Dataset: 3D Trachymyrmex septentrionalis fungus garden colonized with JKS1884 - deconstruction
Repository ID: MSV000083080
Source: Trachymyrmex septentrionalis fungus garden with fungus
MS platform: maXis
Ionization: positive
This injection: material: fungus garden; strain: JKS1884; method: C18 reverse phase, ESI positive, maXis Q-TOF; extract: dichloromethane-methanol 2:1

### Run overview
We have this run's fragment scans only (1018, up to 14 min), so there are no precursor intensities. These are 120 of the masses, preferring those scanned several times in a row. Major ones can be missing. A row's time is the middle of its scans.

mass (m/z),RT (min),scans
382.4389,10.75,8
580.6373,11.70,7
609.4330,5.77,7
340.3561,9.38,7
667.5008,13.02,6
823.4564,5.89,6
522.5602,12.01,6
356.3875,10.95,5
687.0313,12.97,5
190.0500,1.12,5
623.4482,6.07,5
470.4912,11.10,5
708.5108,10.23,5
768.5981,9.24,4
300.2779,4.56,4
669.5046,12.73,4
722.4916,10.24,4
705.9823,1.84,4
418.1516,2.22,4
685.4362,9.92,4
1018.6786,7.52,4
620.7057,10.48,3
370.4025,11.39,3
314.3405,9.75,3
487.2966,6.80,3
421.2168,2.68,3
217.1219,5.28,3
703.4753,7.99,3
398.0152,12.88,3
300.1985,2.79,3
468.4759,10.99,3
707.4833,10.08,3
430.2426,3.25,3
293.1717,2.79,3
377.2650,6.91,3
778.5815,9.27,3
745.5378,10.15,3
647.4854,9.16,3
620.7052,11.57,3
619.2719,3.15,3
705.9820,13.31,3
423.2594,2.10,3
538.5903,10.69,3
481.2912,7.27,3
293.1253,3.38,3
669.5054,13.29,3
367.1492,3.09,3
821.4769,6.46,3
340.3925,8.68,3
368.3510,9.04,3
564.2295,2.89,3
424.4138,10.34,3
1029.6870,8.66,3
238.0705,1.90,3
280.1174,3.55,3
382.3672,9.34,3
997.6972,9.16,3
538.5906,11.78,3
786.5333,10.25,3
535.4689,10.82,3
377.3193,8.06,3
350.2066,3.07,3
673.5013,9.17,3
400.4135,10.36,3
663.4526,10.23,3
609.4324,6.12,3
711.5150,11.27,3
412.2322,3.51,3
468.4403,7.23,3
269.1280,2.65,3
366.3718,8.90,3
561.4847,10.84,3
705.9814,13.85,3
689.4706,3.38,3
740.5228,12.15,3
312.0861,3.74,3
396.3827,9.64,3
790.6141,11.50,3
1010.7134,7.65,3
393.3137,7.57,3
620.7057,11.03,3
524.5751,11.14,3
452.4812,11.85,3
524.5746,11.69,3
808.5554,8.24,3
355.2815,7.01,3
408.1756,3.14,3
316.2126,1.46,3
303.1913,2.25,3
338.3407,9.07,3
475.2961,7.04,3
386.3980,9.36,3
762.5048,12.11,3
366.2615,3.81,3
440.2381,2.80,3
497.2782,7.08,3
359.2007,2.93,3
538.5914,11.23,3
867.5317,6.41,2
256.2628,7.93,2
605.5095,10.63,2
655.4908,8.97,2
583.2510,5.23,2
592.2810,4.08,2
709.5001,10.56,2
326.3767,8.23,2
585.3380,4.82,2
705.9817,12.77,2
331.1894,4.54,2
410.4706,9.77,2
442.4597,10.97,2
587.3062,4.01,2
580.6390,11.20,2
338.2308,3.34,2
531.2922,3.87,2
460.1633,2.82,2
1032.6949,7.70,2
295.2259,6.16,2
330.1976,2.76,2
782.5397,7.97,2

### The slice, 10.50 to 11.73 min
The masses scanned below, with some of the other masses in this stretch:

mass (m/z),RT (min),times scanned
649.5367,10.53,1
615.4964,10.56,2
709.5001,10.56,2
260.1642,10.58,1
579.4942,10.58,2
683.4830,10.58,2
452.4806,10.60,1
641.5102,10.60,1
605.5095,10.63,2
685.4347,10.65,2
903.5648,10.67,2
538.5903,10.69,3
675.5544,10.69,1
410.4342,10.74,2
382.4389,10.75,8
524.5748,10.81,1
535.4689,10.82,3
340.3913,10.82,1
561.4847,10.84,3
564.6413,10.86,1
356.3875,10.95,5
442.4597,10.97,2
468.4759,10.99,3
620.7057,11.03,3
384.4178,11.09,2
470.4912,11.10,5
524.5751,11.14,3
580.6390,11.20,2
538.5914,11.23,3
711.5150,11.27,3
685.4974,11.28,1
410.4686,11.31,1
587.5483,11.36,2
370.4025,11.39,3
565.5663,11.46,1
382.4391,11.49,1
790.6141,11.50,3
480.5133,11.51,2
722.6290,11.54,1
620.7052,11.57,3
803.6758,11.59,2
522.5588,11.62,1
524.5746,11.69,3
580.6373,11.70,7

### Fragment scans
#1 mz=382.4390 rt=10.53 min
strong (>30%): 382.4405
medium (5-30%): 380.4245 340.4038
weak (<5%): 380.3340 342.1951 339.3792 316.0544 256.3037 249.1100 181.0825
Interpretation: Ion formula probably C26H56N+.

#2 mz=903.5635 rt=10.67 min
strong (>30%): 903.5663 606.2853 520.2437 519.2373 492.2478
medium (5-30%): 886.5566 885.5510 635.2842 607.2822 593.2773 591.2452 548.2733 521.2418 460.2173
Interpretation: Ion formula probably C55H75N4O7+. This spectrum alone may not be enough to confirm it. Confidence 0.56.
Peak formulas, by exact mass: 492.2478: C28H34N3O5+ | 520.2437: C29H34N3O6+ | 593.2773: C35H37N4O5+ | 606.2853: C38H40NO6+ | 607.2822: C37H39N2O6+ | 635.2842: C37H39N4O6+ | 885.5510: C55H73N4O6+ | 903.5663: C55H75N4O7+ precursor

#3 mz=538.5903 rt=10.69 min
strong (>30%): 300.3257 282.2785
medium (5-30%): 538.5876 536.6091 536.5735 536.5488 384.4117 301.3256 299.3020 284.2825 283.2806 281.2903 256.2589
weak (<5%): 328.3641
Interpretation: Ion formula C36H76NO+; adduct and structure open. A better scan would help confirm this.

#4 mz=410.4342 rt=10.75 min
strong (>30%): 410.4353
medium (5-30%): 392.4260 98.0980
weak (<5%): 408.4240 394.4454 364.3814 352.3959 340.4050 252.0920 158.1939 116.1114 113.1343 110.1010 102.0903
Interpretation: Ion formula probably C27H56NO+.

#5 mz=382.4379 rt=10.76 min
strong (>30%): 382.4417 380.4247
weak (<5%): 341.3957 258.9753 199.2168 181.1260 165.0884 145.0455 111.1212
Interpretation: Ion formula probably C26H56N+. A better scan would help confirm this.

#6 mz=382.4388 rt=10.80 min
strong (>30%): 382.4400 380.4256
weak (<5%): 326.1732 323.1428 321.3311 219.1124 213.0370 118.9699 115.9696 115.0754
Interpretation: Ion formula probably C26H56N+. A better scan would help confirm this.

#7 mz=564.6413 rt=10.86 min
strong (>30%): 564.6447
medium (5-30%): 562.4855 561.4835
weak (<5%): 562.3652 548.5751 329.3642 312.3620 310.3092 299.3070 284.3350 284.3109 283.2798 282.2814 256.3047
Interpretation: Ion formula probably C39H82N+.

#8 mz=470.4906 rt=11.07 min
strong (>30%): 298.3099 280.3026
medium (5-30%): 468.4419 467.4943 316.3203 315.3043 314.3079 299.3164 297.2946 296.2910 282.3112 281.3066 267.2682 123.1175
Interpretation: Ion formula C30H64NO2+; adduct and structure open. A better scan would help confirm this.

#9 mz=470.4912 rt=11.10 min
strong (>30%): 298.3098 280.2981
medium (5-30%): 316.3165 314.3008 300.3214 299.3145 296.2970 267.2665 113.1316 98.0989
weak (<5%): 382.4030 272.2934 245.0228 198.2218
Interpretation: Ion formula probably C30H64NO2+. Much of the strong signal is not assigned to this ion.

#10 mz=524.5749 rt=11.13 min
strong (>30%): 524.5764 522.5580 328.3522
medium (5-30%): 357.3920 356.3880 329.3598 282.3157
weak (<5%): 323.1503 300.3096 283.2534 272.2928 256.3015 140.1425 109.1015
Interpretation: Ion formula probably C35H74NO+. A better scan would help confirm this.

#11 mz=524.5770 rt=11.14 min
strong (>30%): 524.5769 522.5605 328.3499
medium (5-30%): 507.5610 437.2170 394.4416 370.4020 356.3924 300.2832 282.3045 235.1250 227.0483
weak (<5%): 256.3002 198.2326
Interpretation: Ion formula probably C35H74NO+. A better scan would help confirm this.

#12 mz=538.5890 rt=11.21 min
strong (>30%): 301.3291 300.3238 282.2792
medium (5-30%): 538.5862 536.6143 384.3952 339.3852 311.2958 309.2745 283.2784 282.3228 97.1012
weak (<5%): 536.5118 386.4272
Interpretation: Ion formula C36H76NO+; adduct and structure open. A better scan would help confirm this.

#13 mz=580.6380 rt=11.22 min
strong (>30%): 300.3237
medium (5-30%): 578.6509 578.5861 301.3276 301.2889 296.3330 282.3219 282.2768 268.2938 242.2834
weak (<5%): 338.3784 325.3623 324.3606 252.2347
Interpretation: Ion formula probably C39H82NO+. A better scan would help confirm this.

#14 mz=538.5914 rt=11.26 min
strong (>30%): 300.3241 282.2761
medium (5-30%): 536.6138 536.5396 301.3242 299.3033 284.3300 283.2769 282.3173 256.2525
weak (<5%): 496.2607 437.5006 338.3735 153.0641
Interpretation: Ion formula C36H76NO+; adduct and structure open. A better scan would help confirm this.

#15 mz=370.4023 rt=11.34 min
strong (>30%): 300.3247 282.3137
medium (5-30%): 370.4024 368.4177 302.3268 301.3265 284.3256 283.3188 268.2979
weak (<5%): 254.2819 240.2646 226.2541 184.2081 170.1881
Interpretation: Ion formula probably C24H52NO+. A better scan would help confirm this.

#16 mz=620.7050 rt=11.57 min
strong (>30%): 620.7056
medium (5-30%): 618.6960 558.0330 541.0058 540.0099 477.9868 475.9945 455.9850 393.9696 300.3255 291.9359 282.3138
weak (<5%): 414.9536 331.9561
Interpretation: Reads as inorganic or metal-containing ion. A better scan would help confirm this. Confidence 0.76.

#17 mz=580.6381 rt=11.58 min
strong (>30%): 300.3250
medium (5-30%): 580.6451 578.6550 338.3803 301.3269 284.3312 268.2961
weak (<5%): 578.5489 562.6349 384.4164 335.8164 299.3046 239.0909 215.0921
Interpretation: Ion formula probably C39H82NO+. A better scan would help confirm this. Confidence 0.81.
Peak formulas, by exact mass: 284.3312: C19H42N+ | 300.3250: C19H42NO+ | 338.3803: C23H48N+ | 580.6451: C39H82NO+ precursor

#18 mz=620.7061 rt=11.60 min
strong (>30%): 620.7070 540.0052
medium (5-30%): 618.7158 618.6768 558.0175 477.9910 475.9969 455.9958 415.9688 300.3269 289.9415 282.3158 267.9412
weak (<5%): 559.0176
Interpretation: Reads as inorganic or metal-containing ion. A better scan would help confirm this. Confidence 0.69.

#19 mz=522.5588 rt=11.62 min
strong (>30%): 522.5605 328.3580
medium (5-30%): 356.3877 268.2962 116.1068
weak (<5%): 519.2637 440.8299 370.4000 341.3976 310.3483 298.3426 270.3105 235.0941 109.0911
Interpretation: Formula candidates: C35H72NO+ 0.60. If right, neutral C35H71NO, [M+H]+. Under C35H72NO+: peaks explained: 356.3877 C23H50NO+, 328.3580 C21H46NO+, 310.3483 C21H44N+, 116.1068 C6H14NO+. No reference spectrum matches.

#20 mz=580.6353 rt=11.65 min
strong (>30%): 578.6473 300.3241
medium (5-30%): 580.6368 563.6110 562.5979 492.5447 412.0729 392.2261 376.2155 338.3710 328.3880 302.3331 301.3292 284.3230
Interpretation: Ion formula probably C39H82NO+. A better scan would help confirm this.

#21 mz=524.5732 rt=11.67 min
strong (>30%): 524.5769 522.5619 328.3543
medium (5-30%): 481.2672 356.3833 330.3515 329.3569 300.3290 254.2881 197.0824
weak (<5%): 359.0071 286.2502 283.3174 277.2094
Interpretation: Ion formula probably C35H74NO+. A better scan would help confirm this.

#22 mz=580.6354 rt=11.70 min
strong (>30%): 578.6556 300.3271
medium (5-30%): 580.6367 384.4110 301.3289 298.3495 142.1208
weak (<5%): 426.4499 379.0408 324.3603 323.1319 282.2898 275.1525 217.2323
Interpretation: Ion formula probably C39H82NO+. A better scan would help confirm this. Confidence 0.81.
Peak formulas, by exact mass: 300.3271: C19H42NO+ | 580.6367: C39H82NO+ precursor

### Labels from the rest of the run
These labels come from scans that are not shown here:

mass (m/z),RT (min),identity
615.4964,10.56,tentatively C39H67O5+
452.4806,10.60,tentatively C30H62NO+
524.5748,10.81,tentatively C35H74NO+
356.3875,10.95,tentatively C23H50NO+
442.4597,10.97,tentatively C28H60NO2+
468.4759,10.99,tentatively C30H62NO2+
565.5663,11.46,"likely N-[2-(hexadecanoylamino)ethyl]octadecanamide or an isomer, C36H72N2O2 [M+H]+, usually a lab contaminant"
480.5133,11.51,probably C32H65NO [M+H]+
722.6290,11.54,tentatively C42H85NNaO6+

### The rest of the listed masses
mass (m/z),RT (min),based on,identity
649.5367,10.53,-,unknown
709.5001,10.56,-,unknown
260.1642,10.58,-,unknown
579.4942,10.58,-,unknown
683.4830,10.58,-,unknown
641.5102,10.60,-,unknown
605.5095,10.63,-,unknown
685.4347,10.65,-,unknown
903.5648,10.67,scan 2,tentatively C55H75N4O7+
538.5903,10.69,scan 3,probably C36H76NO+
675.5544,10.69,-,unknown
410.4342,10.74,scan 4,tentatively C27H56NO+
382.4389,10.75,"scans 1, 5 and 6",tentatively C26H56N+
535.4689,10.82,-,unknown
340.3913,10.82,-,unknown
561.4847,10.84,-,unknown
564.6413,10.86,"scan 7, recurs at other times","tentatively C39H82N+ (perhaps background, or a peak's tail)"
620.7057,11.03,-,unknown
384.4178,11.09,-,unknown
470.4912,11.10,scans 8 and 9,probably C30H64NO2+
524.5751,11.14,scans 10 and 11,tentatively C35H74NO+
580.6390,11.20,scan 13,tentatively C39H82NO+
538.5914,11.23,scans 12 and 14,probably C36H76NO+
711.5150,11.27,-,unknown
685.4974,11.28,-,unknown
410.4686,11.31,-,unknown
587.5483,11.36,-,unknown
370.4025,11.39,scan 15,tentatively C24H52NO+
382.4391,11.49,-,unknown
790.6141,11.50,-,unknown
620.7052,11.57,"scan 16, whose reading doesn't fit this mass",unknown
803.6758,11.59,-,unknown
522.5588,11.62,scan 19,unknown
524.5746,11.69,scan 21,tentatively C35H74NO+
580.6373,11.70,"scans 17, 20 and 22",tentatively C39H82NO+